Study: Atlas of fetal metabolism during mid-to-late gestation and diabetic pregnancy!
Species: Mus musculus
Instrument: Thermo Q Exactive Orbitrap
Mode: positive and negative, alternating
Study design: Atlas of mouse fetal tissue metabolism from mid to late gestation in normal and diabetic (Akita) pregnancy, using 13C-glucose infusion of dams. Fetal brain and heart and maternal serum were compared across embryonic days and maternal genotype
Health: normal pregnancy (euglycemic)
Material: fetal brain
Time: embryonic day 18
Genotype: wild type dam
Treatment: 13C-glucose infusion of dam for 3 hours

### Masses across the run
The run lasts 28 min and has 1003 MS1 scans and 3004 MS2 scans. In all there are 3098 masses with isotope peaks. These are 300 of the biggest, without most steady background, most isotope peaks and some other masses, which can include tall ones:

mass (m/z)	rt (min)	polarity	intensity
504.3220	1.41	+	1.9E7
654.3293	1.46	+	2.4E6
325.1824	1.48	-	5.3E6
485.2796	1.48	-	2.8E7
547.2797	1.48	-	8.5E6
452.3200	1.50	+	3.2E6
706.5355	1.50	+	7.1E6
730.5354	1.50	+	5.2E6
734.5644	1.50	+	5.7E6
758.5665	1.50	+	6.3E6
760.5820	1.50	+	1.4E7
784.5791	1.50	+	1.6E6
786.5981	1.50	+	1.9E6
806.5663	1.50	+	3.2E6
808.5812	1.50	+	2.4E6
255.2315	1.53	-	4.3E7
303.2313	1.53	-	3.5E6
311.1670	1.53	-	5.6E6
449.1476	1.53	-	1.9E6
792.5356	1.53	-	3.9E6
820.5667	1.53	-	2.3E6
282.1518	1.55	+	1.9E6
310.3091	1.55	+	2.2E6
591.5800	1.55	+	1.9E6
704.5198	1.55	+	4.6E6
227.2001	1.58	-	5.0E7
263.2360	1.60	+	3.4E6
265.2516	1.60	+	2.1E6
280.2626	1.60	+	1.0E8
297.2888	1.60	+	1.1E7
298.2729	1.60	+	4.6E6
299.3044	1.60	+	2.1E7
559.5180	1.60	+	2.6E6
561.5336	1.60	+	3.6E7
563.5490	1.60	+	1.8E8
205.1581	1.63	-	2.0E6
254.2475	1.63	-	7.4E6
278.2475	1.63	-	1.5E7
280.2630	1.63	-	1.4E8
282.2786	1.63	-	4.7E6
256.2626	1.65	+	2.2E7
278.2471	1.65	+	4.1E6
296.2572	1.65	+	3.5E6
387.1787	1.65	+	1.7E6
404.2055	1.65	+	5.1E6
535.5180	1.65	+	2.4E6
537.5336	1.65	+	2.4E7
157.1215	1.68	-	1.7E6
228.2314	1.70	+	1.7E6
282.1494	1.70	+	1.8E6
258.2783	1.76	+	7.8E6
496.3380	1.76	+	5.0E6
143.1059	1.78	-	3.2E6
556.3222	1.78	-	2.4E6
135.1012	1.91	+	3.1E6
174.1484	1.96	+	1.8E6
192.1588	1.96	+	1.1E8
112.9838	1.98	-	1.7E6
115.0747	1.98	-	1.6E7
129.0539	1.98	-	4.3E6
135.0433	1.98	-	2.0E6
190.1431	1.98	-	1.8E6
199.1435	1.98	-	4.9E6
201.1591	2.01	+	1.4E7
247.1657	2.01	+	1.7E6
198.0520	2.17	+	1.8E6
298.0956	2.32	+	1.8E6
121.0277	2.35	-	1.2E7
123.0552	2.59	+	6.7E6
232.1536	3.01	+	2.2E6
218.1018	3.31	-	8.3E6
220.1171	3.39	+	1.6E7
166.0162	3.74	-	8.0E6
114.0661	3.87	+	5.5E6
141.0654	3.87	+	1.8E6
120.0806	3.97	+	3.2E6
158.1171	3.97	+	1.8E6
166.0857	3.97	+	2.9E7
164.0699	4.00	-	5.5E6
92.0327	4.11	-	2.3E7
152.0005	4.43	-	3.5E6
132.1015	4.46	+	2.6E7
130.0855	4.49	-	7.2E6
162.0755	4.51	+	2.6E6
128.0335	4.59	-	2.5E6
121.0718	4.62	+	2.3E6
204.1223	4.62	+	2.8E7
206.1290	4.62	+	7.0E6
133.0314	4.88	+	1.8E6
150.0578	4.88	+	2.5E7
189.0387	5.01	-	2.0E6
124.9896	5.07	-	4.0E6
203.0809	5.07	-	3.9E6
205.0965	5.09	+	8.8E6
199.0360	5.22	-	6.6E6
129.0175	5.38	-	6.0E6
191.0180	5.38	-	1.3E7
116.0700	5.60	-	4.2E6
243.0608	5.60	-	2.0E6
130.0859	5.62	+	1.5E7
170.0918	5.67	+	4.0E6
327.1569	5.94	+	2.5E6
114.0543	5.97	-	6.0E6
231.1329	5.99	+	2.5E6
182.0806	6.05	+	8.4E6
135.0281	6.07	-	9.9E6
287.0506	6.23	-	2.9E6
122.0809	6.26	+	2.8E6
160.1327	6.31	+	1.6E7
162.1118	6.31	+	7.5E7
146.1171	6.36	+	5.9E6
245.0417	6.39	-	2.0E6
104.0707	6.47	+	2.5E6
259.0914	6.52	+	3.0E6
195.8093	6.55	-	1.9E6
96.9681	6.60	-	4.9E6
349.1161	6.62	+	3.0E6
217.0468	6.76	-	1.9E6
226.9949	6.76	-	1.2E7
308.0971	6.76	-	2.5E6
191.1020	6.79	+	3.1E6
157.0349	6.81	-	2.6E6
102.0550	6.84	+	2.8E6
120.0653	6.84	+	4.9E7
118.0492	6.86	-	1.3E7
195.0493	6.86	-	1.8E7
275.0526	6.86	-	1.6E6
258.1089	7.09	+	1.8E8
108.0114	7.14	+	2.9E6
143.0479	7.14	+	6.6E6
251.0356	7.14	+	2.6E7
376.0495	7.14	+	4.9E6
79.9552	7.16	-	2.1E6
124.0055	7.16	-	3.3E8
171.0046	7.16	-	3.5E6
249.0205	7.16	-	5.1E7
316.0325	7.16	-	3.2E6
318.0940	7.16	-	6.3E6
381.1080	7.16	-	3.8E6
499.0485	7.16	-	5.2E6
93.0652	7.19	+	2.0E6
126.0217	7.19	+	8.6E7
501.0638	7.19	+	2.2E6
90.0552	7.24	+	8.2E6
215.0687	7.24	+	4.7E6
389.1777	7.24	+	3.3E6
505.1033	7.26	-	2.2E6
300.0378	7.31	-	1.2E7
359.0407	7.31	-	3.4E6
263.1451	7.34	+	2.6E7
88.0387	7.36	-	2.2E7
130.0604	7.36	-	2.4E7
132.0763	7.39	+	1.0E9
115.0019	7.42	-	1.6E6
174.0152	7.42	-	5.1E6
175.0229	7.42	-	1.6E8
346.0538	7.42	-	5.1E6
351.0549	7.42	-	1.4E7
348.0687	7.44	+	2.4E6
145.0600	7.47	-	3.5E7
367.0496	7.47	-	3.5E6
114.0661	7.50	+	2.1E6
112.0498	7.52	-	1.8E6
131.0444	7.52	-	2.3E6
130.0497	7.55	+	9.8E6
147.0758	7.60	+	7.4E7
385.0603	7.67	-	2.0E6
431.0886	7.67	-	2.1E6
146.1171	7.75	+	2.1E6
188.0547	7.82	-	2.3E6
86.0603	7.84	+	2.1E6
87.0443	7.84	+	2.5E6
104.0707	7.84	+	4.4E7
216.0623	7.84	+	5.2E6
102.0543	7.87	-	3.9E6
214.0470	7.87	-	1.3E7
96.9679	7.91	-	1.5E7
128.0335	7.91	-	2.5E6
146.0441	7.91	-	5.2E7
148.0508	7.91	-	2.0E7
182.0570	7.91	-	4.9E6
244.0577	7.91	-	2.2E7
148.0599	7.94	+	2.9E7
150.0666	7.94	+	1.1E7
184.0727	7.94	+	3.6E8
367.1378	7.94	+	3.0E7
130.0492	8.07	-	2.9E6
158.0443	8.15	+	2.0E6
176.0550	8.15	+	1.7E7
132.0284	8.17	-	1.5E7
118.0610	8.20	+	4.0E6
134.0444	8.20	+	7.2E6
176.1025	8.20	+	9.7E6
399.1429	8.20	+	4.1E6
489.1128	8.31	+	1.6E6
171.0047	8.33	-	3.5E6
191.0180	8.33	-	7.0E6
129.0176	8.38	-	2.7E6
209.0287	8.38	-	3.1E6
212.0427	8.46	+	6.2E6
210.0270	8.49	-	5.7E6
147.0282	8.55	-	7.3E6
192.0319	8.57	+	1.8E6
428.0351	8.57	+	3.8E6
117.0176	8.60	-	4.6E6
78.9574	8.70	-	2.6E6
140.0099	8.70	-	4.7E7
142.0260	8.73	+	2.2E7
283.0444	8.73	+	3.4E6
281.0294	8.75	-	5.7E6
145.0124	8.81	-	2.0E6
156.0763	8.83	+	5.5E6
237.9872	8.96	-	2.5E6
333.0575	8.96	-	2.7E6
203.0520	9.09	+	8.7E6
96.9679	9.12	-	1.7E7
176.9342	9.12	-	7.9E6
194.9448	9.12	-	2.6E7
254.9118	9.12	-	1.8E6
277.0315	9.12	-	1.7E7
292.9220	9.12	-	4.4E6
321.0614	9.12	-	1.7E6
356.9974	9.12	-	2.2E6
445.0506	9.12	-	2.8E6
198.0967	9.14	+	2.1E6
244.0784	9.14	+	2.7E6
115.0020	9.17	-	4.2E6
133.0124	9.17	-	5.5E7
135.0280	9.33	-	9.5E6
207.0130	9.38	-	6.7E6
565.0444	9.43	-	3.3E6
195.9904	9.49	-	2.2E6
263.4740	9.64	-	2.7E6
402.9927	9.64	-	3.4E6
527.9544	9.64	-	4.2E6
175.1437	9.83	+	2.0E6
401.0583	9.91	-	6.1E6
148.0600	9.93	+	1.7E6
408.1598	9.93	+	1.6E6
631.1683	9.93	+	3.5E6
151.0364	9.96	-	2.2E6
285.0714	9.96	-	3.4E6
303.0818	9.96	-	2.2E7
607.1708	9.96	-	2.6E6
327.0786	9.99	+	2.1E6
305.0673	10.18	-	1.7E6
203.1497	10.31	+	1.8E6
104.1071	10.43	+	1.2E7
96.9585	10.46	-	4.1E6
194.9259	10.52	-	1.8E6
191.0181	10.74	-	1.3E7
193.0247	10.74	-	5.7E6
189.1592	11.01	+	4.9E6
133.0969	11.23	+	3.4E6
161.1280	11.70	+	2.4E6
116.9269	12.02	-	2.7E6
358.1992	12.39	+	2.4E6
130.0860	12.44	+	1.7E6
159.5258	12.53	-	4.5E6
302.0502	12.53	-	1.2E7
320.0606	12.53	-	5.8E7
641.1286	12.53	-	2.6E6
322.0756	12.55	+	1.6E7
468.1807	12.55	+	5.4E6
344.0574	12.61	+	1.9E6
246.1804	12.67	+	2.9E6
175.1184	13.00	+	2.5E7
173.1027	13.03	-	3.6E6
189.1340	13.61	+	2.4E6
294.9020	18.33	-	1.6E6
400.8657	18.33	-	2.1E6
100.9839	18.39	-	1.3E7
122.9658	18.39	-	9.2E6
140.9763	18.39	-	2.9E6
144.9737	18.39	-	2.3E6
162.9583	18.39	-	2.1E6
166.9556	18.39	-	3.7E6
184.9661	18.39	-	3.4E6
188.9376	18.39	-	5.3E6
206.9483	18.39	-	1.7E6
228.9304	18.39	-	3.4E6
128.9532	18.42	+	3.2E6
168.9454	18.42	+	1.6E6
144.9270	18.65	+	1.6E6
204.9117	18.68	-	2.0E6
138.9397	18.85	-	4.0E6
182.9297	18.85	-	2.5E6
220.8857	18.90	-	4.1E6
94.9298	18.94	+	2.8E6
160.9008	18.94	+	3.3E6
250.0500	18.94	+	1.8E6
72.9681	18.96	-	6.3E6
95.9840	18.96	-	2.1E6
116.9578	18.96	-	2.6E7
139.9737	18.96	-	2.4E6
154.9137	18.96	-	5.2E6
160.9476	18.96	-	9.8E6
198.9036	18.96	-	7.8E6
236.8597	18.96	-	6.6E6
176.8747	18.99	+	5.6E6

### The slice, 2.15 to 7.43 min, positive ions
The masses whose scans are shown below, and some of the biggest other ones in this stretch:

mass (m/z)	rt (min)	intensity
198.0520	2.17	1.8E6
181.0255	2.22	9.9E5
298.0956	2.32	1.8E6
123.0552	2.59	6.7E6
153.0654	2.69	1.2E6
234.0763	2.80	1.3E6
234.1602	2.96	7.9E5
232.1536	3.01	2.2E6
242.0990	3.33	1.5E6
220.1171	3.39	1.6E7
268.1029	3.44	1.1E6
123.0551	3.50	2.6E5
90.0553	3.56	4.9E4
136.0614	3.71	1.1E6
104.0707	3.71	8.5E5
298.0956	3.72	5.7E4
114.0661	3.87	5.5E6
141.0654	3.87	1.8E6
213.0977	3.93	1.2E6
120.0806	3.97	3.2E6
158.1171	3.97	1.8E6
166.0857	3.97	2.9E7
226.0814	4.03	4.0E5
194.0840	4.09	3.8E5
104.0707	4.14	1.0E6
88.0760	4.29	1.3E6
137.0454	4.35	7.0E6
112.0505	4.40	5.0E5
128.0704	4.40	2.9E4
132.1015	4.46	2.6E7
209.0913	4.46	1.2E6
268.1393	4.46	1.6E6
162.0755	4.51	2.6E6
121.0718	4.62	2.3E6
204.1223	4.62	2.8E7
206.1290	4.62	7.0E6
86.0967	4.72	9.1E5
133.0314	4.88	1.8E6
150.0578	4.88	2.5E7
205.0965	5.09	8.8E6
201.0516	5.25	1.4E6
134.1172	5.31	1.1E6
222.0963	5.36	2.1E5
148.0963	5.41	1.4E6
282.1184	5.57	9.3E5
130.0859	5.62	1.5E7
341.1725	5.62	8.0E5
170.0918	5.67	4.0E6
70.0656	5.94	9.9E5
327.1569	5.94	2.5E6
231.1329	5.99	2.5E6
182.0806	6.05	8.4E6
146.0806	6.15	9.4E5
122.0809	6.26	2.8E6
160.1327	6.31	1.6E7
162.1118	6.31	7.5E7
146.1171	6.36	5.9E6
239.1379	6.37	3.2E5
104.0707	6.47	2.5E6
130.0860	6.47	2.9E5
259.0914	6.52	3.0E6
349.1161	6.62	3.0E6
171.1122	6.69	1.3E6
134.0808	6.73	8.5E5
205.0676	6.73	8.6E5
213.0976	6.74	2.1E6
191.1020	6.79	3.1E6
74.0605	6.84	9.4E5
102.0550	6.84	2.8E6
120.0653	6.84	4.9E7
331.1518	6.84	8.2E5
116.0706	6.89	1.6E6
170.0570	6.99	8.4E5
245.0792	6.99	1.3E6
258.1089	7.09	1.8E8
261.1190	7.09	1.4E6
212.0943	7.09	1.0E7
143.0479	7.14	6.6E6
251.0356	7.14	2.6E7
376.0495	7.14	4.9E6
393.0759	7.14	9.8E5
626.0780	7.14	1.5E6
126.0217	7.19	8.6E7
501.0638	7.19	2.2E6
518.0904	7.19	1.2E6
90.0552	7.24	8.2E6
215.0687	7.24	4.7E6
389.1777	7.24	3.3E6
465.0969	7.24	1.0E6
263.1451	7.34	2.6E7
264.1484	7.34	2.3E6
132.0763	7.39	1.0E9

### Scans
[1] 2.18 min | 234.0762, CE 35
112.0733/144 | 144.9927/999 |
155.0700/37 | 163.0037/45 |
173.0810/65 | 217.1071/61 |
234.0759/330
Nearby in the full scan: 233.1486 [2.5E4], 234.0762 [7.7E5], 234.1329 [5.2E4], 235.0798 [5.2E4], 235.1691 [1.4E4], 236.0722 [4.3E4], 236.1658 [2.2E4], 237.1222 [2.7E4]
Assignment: Tentatively C[N+](C)(CCO)CCCS(=O)(=O)[O-] (C7H17NO4S, [M+Na]+). Likely class: Organic sulfonic acids and derivatives.
Peak assignments:
- 234.0759: C7H17NNaO4S+ precursor
- 163.0037: C3H8NaO4S+ (C4H9N lost)
- 144.9927: C3H6NaO3S+ (C4H11NO lost)
- 112.0733: C4H11NNaO+ (C3H6O3S lost)
Structure candidates for C7H17NO4S [M+Na]+, most likely first:
- 59% C[N+](C)(CCO)CCCS(=O)(=O)[O-]
- 41% none of these

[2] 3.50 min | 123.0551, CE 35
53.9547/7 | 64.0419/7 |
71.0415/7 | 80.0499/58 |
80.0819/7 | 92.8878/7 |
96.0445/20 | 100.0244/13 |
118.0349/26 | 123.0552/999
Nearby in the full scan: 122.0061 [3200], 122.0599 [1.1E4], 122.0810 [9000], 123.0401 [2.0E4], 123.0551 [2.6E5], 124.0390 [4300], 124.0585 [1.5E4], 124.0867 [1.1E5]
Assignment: Likely Nicotinamide, NC(=O)c1cccnc1 (C6H6N2O, [M+H]+). Likely class: Pyridines and derivatives. This scan alone may not settle the call.
Peak assignments:
- 123.0552: C6H7N2O+ precursor
- 96.0445: C5H6NO+ (HCN lost)
- 80.0499: C5H6N+ (HNCO lost)
Structure candidates for C6H6N2O [M+H]+, most likely first:
- 83% Nicotinamide, NC(=O)c1cccnc1
- 7% Isonicotinamide, NC(=O)c1ccncc1
- 10% none of these

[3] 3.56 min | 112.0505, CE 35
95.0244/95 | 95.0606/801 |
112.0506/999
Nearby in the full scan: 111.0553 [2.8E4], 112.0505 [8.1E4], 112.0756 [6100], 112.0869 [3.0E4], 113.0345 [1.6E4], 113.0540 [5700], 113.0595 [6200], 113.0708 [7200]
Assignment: Ion C4H6N3O+, likely [M+H]+ of C4H5N3O; structure open.

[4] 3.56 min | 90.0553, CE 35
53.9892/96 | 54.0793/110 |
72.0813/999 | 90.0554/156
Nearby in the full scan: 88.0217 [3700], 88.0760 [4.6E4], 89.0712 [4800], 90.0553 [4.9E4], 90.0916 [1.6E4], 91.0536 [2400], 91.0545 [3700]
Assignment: Ion formula C3H8NO2+; adduct and structure open. Some main peaks are unassigned, so the spectrum may be mixed.

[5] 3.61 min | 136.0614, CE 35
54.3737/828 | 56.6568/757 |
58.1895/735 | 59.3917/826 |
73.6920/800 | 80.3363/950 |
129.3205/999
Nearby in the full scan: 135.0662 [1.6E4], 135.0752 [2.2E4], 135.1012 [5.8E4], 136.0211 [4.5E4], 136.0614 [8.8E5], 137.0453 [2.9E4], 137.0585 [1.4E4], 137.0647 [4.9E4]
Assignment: Best ion formula, uncertain: C5H6N5+. This scan alone may not settle the call. Some main peaks are unassigned, so the spectrum may be mixed.

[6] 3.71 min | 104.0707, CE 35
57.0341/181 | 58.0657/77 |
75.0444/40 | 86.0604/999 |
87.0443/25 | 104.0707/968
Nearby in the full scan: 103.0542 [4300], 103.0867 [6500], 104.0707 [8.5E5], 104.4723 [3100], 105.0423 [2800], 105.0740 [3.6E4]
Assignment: Tentatively 3-aminoisobutanoic acid, CC(CN)C(=O)O or a related isomer (C4H9NO2, [M+H]+).
Peak assignments:
- 104.0707: C4H10NO2+ precursor
- 86.0604: C4H8NO+ (H2O lost)
- 58.0657: C3H8N+ (CH2O2 lost)
- 57.0341: C3H5O+ (CH5NO lost)
Structure candidates for C4H9NO2 [M+H]+, most likely first:
- 40% 3-aminoisobutanoic acid, CC(CN)C(=O)O
- 60% none of these

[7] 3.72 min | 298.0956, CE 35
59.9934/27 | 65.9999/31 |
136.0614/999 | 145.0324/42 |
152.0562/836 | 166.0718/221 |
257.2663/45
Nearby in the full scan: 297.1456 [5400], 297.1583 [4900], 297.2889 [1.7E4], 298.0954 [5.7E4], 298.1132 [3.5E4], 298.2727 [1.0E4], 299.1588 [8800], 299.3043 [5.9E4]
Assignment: Tentatively 5'-methylthioadenosine, CSCC1OC(n2cnc3c(N)ncnc32)C(O)C1O (C11H15N5O3S, [M+H]+). This scan alone may not settle the call.
Peak assignments:
- 166.0718: C6H8N5O+ (C5H8O2S lost)
- 152.0562: C5H6N5O+ (C6H10O2S lost)
- 145.0324: C6H9O2S+ (C5H7N5O lost)
- 136.0614: C5H6N5+ (C6H10O3S lost)
Structure candidates for C11H15N5O3S [M+H]+, most likely first:
- 63% 5'-methylthioadenosine, CSCC1OC(n2cnc3c(N)ncnc32)C(O)C1O
- 37% none of these

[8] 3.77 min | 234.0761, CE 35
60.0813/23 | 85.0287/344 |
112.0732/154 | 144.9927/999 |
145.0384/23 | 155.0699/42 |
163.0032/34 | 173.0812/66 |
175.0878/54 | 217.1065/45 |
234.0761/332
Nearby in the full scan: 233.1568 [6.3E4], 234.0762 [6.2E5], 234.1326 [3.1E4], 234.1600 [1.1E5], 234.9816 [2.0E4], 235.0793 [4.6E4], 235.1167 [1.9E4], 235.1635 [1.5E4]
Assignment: Tentatively C[N+](C)(CCO)CCCS(=O)(=O)[O-] (C7H17NO4S, [M+Na]+). Likely class: Organic sulfonic acids and derivatives.
Peak assignments:
- 234.0761: C7H17NNaO4S+ precursor
- 144.9927: C3H6NaO3S+ (C4H11NO lost)
- 112.0732: C4H11NNaO+ (C3H6O3S lost)
- 85.0287: C4H5O2+
Structure candidates for C7H17NO4S [M+Na]+, most likely first:
- 57% C[N+](C)(CCO)CCCS(=O)(=O)[O-]
- 43% none of these

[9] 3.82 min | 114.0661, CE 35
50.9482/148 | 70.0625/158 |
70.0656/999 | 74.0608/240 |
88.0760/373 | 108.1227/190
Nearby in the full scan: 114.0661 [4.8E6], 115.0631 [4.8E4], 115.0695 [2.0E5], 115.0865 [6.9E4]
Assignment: Ion C4H8N3O+, likely [M+H]+ of C4H7N3O; structure open.

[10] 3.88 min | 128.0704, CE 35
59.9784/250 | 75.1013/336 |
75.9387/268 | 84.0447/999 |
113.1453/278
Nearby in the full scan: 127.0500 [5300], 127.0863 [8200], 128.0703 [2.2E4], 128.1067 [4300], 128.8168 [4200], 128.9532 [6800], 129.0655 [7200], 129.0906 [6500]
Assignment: Ion C6H10NO2+, likely [M+H]+ of C6H9NO2; structure open. Some main peaks are unassigned, so the spectrum may be mixed.

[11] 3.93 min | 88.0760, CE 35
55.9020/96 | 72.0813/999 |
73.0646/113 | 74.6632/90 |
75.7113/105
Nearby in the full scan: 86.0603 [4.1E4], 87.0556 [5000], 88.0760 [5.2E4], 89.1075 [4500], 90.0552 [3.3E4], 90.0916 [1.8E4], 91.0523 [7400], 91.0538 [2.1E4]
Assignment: Ion formula C4H10NO+; adduct and structure open. This scan alone may not settle the call.

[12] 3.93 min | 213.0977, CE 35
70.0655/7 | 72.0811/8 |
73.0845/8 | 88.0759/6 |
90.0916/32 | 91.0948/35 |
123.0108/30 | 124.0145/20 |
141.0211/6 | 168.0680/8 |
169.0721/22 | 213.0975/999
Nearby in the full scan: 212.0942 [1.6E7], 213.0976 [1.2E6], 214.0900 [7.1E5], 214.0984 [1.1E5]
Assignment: Ion formula C7H18NO4S+; adduct and structure open. Likely class: Organic sulfonic acids and derivatives. What was isolated is the M+1 isotope of that ion.

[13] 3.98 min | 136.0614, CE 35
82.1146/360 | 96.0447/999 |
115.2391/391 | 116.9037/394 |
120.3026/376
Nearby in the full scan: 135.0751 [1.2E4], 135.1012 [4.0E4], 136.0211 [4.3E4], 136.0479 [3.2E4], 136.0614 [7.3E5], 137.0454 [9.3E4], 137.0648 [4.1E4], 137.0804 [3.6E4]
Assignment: Best ion formula, uncertain: C5H6N5+. Some main peaks are unassigned, so the spectrum may be mixed.

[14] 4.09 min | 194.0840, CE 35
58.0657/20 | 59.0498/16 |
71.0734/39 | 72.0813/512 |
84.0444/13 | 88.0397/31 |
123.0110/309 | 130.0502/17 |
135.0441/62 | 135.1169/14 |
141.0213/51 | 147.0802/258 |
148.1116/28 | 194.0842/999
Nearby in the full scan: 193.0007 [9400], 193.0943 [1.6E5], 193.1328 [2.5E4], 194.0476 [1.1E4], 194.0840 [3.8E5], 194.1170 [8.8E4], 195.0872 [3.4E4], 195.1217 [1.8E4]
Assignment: Best ion formula, uncertain: C7H16NO3S+.
Peak assignments:
- 194.0842: C7H16NO3S+ precursor
- 123.0110: C3H7O3S+ (C4H9N lost)
- 88.0397: C3H6NO2+ (C4H10OS lost)
- 72.0813: C4H10N+ (C3H6O3S lost)

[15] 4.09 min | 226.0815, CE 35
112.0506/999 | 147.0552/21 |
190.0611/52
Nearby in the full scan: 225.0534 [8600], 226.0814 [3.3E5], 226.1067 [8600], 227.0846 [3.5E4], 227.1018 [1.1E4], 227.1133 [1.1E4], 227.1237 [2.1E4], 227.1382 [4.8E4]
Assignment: Tentatively Ancitabine, N=c1ccn2c(n1)OC1C(O)C(CO)OC12 (C9H11N3O4, [M+H]+).
Peak assignments:
- 190.0611: C9H8N3O2+ (2 H2O lost)
- 112.0506: C4H6N3O+ (C5H6O3 lost)
Structure candidates for C9H11N3O4 [M+H]+, most likely first:
- 60% Ancitabine, N=c1ccn2c(n1)OC1C(O)C(CO)OC12
- 8% 3'-deoxy-3',4'-didehydro-cytidine, Nc1ccn(C2OC(CO)=CC2O)c(=O)n1
- 8% N=c1ccn2c(n1)OCC1C(O)C(O)OC12
- 7% N=c1ccn2c(n1)OC1C(CO)C(O)OC12
- 17% none of these

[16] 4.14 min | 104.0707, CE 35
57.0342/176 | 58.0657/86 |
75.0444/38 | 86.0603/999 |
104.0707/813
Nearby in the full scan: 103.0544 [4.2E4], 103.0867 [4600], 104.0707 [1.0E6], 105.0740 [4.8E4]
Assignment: Tentatively 3-aminoisobutanoic acid, CC(CN)C(=O)O or a related isomer (C4H9NO2, [M+H]+).
Peak assignments:
- 104.0707: C4H10NO2+ precursor
- 86.0603: C4H8NO+ (H2O lost)
- 58.0657: C3H8N+ (CH2O2 lost)
- 57.0342: C3H5O+ (CH5NO lost)
Structure candidates for C4H9NO2 [M+H]+, most likely first:
- 40% 3-aminoisobutanoic acid, CC(CN)C(=O)O
- 60% none of these

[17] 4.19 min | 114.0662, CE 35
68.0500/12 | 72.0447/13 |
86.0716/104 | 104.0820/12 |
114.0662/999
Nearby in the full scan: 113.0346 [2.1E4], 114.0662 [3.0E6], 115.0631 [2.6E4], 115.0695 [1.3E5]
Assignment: Likely Creatinine, CN1CC(=O)NC1=N (C4H7N3O, [M+H]+).
Peak assignments:
- 114.0662: C4H8N3O+ precursor
- 86.0716: C3H8N3+ (CO lost)
- 72.0447: C3H6NO+ (CH2N2 lost)
Structure candidates, most likely first:
- 71% Creatinine, CN1CC(=O)NC1=N as [M+H]+
- 5% Creatine, CN(CC(=O)O)C(=N)N as [M+H-H2O]+
- 24% none of these

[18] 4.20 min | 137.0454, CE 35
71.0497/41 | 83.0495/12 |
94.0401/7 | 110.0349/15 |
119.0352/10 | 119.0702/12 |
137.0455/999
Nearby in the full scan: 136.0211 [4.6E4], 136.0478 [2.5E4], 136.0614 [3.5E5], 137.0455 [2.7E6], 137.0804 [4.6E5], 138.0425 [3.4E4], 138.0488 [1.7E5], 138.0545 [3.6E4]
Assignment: Ion formula C5H5N4O+; adduct and structure open.

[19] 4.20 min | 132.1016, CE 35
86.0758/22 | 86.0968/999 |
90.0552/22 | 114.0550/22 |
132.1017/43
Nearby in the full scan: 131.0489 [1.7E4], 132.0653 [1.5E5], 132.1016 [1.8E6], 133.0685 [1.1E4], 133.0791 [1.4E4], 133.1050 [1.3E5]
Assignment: Ion C6H14NO2+, likely [M+H]+ of C6H13NO2; structure open. Likely class: Carboxylic acids and derivatives.
Peak assignments:
- 132.1017: C6H14NO2+ precursor
- 86.0968: C5H12N+ (CH2O2 lost)
Structure candidates for C6H13NO2 [M+H]+, most likely first:
- 22% Isoleucine, CCC(C)C(N)C(=O)O
- 6% Leucine, CC(C)CC(N)C(=O)O
- 72% none of these

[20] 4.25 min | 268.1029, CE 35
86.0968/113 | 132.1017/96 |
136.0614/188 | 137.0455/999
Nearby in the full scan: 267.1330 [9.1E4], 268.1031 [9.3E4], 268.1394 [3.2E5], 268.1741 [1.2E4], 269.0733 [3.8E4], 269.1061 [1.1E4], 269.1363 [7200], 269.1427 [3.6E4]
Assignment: Tentatively Adenosine, Nc1ncnc2c1ncn2C1OC(CO)C(O)C1O (C10H13N5O4, [M+H]+). Likely class: Purine nucleosides. The spectrum may be mixed.
Peak assignments:
- 137.0455: C5H5N4O+ (C5H9NO3 lost)
- 136.0614: C5H6N5+ (C5H8O4 lost)
Structure candidates for C10H13N5O4 [M+H]+, most likely first:
- 51% Adenosine, Nc1ncnc2c1ncn2C1OC(CO)C(O)C1O
- 49% none of these

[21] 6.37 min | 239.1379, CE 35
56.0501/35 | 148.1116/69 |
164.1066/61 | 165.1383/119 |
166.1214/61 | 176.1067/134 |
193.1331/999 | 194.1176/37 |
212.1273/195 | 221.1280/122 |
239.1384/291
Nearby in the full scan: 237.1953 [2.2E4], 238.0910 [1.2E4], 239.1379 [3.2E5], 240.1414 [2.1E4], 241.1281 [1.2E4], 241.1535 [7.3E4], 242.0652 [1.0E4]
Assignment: Ion formula C12H19N2O3+; adduct and structure open. Likely class: Carboxylic acids and derivatives.
Peak assignments:
- 239.1384: C12H19N2O3+ precursor
- 221.1280: C12H17N2O2+ (H2O lost)
- 212.1273: C11H18NO3+ (HCN lost)
- 193.1331: C11H17N2O+ (CH2O2 lost)
- 176.1067: C11H14NO+ (CH5NO2 lost)
- 166.1214: C10H16NO+ (C2H3NO2 lost)
- 165.1383: C10H17N2+ (C2H2O3 lost)
- 164.1066: C10H14NO+ (C2H5NO2 lost)
- 148.1116: C10H14N+ (C2H5NO3 lost)
Structure candidates for C12H18N2O3 [M+H]+, most likely first:
- 4% O=C(O)C1C2CNCC(C2)C2CCCC(=O)N21
- 4% 2-amino-6-(2-formyl-5-methylpyrrol-1-yl)hexanoic acid, Cc1ccc(C=O)n1CCCCC(N)C(=O)O (in silico)
- 3% O=C(O)C1CC2(CN1)CC1(CCCC1)NC2=O
- 89% none of these

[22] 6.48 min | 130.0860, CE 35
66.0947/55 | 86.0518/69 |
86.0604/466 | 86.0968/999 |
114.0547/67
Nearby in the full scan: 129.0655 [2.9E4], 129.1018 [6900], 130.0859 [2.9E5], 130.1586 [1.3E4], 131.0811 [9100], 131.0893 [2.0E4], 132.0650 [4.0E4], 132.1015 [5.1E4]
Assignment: Ion formula C6H12NO2+; adduct and structure open.
Peak assignments:
- 114.0547: C5H8NO2+ (CH4 lost)
- 86.0968: C5H12N+ (CO2 lost)
- 86.0604: C4H8NO+ (C2H4O lost)

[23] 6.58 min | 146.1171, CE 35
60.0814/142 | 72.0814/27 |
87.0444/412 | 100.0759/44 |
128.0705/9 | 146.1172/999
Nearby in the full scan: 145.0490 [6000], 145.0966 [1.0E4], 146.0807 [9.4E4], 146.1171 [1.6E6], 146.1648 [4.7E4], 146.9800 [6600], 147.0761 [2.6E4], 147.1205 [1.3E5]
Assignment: Ion formula C7H16NO2+; adduct and structure open.
Peak assignments:
- 146.1172: C7H16NO2+ precursor
- 100.0759: C5H10NO+ (C2H6O lost)
- 87.0444: C4H7O2+ (C3H9N lost)
- 72.0814: C4H10N+ (C3H6O2 lost)
- 60.0814: C3H10N+ (C4H6O2 lost)
Structure candidates for C7H16NO2 [M]+, most likely first:
- 41% Acetylcholine, CC(=O)OCC[N+](C)(C)C
- 13% Deoxycarnitine, C[N+](C)(C)CCCC(=O)O
- 46% none of these

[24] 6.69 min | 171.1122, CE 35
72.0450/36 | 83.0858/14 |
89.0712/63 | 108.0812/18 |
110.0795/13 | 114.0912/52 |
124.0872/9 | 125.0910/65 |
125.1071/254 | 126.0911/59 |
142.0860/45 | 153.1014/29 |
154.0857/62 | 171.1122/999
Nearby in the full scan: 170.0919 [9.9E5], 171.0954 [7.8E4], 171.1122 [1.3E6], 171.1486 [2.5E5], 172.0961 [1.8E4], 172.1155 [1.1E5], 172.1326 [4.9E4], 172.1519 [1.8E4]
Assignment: Ion formula C8H15N2O2+; adduct and structure open.
Peak assignments:
- 171.1122: C8H15N2O2+ precursor
- 154.0857: C8H12NO2+ (NH3 lost)
- 153.1014: C8H13N2O+ (H2O lost)
- 142.0860: C7H12NO2+ (CH3N lost)
- 126.0911: C7H12NO+ (CH3NO lost)
- 125.1071: C7H13N2+ (CH2O2 lost)
- 114.0912: C6H12NO+ (C2H3NO lost)
- 108.0812: C7H10N+ (CH5NO2 lost)
- 89.0712: C3H9N2O+ (C5H6O lost)
- 83.0858: C6H11+ (C2H4N2O2 lost)
- 72.0450: C3H6NO+ (C5H9NO lost)
Structure candidates for C8H14N2O2 [M+H]+, most likely first:
- 10% 1,5-diazecane-2,6-dione, O=C1CCCCNC(=O)CCN1
- 90% none of these

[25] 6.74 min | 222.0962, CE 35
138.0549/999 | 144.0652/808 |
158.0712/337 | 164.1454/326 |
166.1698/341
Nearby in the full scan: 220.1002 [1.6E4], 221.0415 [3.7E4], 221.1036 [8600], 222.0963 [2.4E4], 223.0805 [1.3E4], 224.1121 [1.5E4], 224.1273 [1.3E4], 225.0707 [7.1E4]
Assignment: Ion C8H16NO6+, likely [M+H]+ of C8H15NO6; structure open. Likely class: Organooxygen compounds.
Peak assignments:
- 144.0652: C6H10NO3+ (C2H6O3 lost)
- 138.0549: C7H8NO2+

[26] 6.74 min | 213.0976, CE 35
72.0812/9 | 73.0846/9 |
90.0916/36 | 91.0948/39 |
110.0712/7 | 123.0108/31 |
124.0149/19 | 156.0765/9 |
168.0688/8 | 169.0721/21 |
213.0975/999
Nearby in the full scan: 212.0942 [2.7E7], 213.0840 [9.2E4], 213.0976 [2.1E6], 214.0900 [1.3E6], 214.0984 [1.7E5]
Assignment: Ion formula C7H18NO4S+; adduct and structure open. What was isolated is the M+1 isotope of that ion.

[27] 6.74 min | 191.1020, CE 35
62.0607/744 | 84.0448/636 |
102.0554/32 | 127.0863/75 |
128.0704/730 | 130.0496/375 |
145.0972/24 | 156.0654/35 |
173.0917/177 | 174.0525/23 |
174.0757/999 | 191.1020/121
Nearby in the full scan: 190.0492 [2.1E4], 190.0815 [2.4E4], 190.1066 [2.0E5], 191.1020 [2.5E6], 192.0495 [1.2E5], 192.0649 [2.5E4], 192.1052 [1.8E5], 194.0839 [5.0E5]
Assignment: Tentatively n5-(2-hydroxyethyl)-l-glutamine, NC(CCC(=O)NCCO)C(=O)O (C7H14N2O4, [M+H]+). Likely class: Carboxylic acids and derivatives.
Peak assignments:
- 191.1020: C7H15N2O4+ precursor
- 174.0757: C7H12NO4+ (NH3 lost)
- 173.0917: C7H13N2O3+ (H2O lost)
- 130.0496: C5H8NO3+ (C2H7NO lost)
- 128.0704: C6H10NO2+ (CH5NO2 lost)
- 127.0863: C6H11N2O+ (CH2O2 + H2O lost)
- 84.0448: C4H6NO+ (C3H9NO3 lost)
- 62.0607: C2H8NO+ (C5H7NO3 lost)
Structure candidates for C7H14N2O4 [M+H]+, most likely first:
- 65% n5-(2-hydroxyethyl)-l-glutamine, NC(CCC(=O)NCCO)C(=O)O
- 12% 2-amino-5-(2-aminoethoxy)-5-oxopentanoic acid, NCCOC(=O)CCC(N)C(=O)O
- 23% none of these

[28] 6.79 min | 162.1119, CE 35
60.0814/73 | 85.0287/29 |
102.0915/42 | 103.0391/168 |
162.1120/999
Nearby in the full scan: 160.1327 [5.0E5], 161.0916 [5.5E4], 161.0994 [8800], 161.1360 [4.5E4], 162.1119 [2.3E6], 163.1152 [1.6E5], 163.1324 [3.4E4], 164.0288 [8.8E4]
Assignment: Ion formula C7H16NO3+; adduct and structure open.
Peak assignments:
- 162.1120: C7H16NO3+ precursor
- 103.0391: C4H7O3+ (C3H9N lost)
- 102.0915: C5H12NO+ (C2H4O2 lost)
- 85.0287: C4H5O2+
- 60.0814: C3H10N+ (C4H6O3 lost)

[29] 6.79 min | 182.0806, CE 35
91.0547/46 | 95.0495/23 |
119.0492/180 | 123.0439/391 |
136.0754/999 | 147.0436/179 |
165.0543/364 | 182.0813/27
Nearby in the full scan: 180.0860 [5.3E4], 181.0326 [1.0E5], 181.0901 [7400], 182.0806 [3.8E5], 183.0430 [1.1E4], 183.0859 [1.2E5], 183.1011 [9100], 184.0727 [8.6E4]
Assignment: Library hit: Tyrosine; C9H11NO3; [M+H]+; NC(Cc1ccc(O)cc1)C(=O)O. Compound class: Organic acids and derivatives > Carboxylic acids and derivatives.
Peak assignments:
- 182.0813: C9H12NO3+ precursor
- 165.0543: C9H9O3+ (NH3 lost)
- 147.0436: C9H7O2+ (H2O + NH3 lost)
- 136.0754: C8H10NO+ (CH2O2 lost)
- 123.0439: C7H7O2+ (C2H5NO lost)
- 119.0492: C8H7O+ (CH5NO2 lost)
- 95.0495: C6H7O+ (C3H5NO2 lost)
- 91.0547: C7H7+ (C2H5NO3 lost)

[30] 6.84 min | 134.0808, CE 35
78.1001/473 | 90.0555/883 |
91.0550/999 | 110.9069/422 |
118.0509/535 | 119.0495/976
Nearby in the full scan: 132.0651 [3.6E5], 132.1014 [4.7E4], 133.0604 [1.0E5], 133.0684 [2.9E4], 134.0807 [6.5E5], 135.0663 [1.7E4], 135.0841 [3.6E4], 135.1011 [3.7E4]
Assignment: Best ion formula, uncertain: C5H12NO3+. Some main peaks are unassigned, so the spectrum may be mixed.

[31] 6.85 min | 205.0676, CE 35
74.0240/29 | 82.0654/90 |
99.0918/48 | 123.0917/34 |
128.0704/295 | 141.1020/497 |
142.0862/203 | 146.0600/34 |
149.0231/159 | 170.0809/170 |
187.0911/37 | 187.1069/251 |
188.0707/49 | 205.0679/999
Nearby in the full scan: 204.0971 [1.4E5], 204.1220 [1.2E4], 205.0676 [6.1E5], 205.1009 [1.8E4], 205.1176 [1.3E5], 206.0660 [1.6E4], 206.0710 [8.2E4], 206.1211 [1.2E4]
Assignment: Best ion formula, uncertain: C6H14NaO6+. Some main peaks are unassigned, so the spectrum may be mixed.

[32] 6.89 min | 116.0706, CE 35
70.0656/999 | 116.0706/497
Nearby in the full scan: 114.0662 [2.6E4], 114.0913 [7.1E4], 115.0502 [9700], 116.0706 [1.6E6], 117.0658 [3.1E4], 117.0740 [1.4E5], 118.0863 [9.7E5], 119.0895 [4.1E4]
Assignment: Ion formula C5H10NO2+; adduct and structure open. Likely class: Carboxylic acids and derivatives. This scan alone may not settle the call.
Peak assignments:
- 116.0706: C5H10NO2+ precursor
- 70.0656: C4H8N+ (CH2O2 lost)
Structure candidates for C5H9NO2 [M+H]+, most likely first:
- 29% Proline, O=C(O)C1CCCN1
- 71% none of these

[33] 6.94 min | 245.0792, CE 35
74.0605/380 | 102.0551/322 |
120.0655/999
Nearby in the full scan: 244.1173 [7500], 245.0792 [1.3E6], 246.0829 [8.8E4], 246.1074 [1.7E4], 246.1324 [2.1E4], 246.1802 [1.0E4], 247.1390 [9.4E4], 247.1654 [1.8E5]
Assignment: Small ions: 120.0655 C4H10NO3+, 102.0551 C4H8NO2+, 74.0605 C3H8NO+. Tentative formulas, best first: C6H17N2O6S+ 0.33.

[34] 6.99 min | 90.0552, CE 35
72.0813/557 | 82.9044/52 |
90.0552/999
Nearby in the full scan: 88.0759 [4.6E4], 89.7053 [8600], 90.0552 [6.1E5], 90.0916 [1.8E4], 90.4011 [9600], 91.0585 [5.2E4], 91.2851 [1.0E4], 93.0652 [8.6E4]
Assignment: Ion formula C3H8NO2+; adduct and structure open. This scan alone may not settle the call.

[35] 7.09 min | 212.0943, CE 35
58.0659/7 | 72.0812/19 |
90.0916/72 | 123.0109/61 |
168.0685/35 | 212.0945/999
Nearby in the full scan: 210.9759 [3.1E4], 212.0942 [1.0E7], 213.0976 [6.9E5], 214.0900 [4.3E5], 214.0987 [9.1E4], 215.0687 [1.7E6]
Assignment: Ion formula C7H18NO4S+; adduct and structure open. Likely class: Organic sulfonic acids and derivatives.
Peak assignments:
- 212.0945: C7H18NO4S+ precursor
- 168.0685: C5H14NO3S+ (C2H4O lost)
- 123.0109: C3H7O3S+ (C4H11NO lost)
- 90.0916: C4H12NO+ (C3H6O3S lost)
- 72.0812: C4H10N+ (C3H8O4S lost)
- 58.0659: C3H8N+ (C4H10O4S lost)

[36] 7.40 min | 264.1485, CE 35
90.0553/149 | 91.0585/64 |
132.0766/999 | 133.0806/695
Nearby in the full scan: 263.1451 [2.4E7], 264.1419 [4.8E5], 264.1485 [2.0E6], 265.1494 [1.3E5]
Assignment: Ion formula C8H19N6O4+; adduct and structure open. What was isolated is the M+1 isotope of that ion.

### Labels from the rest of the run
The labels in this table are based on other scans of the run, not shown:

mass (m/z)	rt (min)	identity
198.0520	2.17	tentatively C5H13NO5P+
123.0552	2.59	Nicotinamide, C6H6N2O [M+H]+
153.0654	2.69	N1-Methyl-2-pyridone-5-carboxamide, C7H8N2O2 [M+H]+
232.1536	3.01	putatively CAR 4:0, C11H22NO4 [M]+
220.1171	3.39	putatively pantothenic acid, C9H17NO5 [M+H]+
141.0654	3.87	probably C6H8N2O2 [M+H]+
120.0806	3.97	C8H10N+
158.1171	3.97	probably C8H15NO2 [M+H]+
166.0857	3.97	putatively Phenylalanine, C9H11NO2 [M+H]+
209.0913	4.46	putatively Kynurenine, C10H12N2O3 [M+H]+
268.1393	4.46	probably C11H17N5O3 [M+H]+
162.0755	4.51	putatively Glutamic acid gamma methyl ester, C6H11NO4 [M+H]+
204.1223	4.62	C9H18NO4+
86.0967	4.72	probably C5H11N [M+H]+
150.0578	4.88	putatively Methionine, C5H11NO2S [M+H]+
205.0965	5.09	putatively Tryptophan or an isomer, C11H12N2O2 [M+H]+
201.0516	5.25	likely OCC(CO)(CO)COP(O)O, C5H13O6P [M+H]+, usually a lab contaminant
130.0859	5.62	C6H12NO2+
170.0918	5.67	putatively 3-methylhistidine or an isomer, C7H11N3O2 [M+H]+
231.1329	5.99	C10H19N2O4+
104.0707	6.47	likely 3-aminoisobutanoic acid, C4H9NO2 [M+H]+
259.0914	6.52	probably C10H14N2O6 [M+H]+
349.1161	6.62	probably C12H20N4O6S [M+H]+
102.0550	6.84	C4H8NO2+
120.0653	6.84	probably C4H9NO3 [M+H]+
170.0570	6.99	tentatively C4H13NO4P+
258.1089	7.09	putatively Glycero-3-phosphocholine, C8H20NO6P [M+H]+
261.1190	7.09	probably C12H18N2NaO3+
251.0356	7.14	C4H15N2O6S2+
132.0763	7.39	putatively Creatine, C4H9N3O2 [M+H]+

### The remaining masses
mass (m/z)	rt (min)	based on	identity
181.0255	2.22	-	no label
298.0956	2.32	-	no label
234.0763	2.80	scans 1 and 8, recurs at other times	tentatively C[N+](C)(CCO)CCCS(=O)(=O)[O-], C7H17NO4S [M+Na]+, usually a lab contaminant (perhaps background, or a peak's tail)
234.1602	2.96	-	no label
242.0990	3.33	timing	probably [M+Na]+ of the molecule that gives 220.1171 (putatively pantothenic acid)
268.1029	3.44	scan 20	tentatively Adenosine, C10H13N5O4 [M+H]+ (the spectrum may be mixed)
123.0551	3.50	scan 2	likely Nicotinamide, C6H6N2O [M+H]+
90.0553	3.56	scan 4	probably C3H8NO2+ (the spectrum may be mixed)
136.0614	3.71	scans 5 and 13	tentatively C5H6N5+ (the spectrum may be mixed)
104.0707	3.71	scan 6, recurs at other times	tentatively 3-aminoisobutanoic acid or an isomer, C4H9NO2 [M+H]+ (perhaps background, or a peak's tail)
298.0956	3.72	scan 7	tentatively 5'-methylthioadenosine, C11H15N5O3S [M+H]+
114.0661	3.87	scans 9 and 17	likely Creatinine, C4H7N3O [M+H]+
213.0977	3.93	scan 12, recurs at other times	perhaps an isotope peak of C7H18NO4S+ (perhaps background, or a peak's tail)
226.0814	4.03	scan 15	tentatively Ancitabine, C9H11N3O4 [M+H]+
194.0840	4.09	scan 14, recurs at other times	tentatively C7H16NO3S+ (perhaps background, or a peak's tail)
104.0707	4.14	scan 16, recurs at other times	tentatively 3-aminoisobutanoic acid or an isomer, C4H9NO2 [M+H]+ (perhaps background, or a peak's tail)
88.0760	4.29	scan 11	probably C4H10NO+
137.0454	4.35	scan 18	probably C5H5N4O+
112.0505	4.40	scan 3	probably C4H5N3O [M+H]+
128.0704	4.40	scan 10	probably C6H9NO2 [M+H]+ (the spectrum may be mixed)
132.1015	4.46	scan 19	probably C6H13NO2 [M+H]+
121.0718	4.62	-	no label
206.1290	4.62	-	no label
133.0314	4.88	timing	probably [M+H-NH3]+ of the molecule that gives 150.0578 (putatively Methionine)
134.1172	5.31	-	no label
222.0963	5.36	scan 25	probably C8H15NO6 [M+H]+
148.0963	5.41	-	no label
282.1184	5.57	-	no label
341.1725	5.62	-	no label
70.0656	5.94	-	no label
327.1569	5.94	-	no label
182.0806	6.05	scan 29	putatively Tyrosine, C9H11NO3 [M+H]+
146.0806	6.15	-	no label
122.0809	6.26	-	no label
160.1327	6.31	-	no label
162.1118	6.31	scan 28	C7H16NO3+
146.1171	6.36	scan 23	C7H16NO2+
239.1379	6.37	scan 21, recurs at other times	C12H19N2O3+ (perhaps background, or a peak's tail)
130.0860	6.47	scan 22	C6H12NO2+
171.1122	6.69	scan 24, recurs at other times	C8H15N2O2+ (perhaps background, or a peak's tail)
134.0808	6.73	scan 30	tentatively C5H12NO3+ (the spectrum may be mixed)
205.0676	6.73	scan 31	tentatively C6H14NaO6+ (the spectrum may be mixed)
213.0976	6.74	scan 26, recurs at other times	perhaps an isotope peak of C7H18NO4S+ (perhaps background, or a peak's tail)
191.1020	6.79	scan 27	tentatively n5-(2-hydroxyethyl)-l-glutamine, C7H14N2O4 [M+H]+
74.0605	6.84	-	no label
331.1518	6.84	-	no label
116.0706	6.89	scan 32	probably C5H10NO2+
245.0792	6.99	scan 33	no label
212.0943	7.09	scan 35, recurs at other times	C7H18NO4S+ (perhaps background, or a peak's tail)
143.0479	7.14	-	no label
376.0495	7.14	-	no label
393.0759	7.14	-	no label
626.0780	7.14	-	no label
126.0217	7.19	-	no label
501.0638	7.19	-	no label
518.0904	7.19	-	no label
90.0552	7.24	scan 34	probably C3H8NO2+
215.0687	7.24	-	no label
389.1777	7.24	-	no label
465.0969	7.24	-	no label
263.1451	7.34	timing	probably [2M+H]+ of the molecule that gives 132.0763 (putatively Creatine)
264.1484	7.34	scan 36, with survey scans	probably an isotope peak of 263.1451

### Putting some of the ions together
- At 3.39 min, 2 masses probably come from one molecule, putatively pantothenic acid (C9H17NO5): 220.1171 [M+H]+ and 242.0990 [M+Na]+.
- At 4.88 min, 2 masses probably come from one molecule, putatively Methionine (C5H11NO2S): 150.0578 [M+H]+ and 133.0314 [M+H-NH3]+.
- At 7.39 min, 2 masses probably come from one molecule, putatively Creatine (C4H9N3O2): 132.0763 [M+H]+ and 263.1451 [2M+H]+.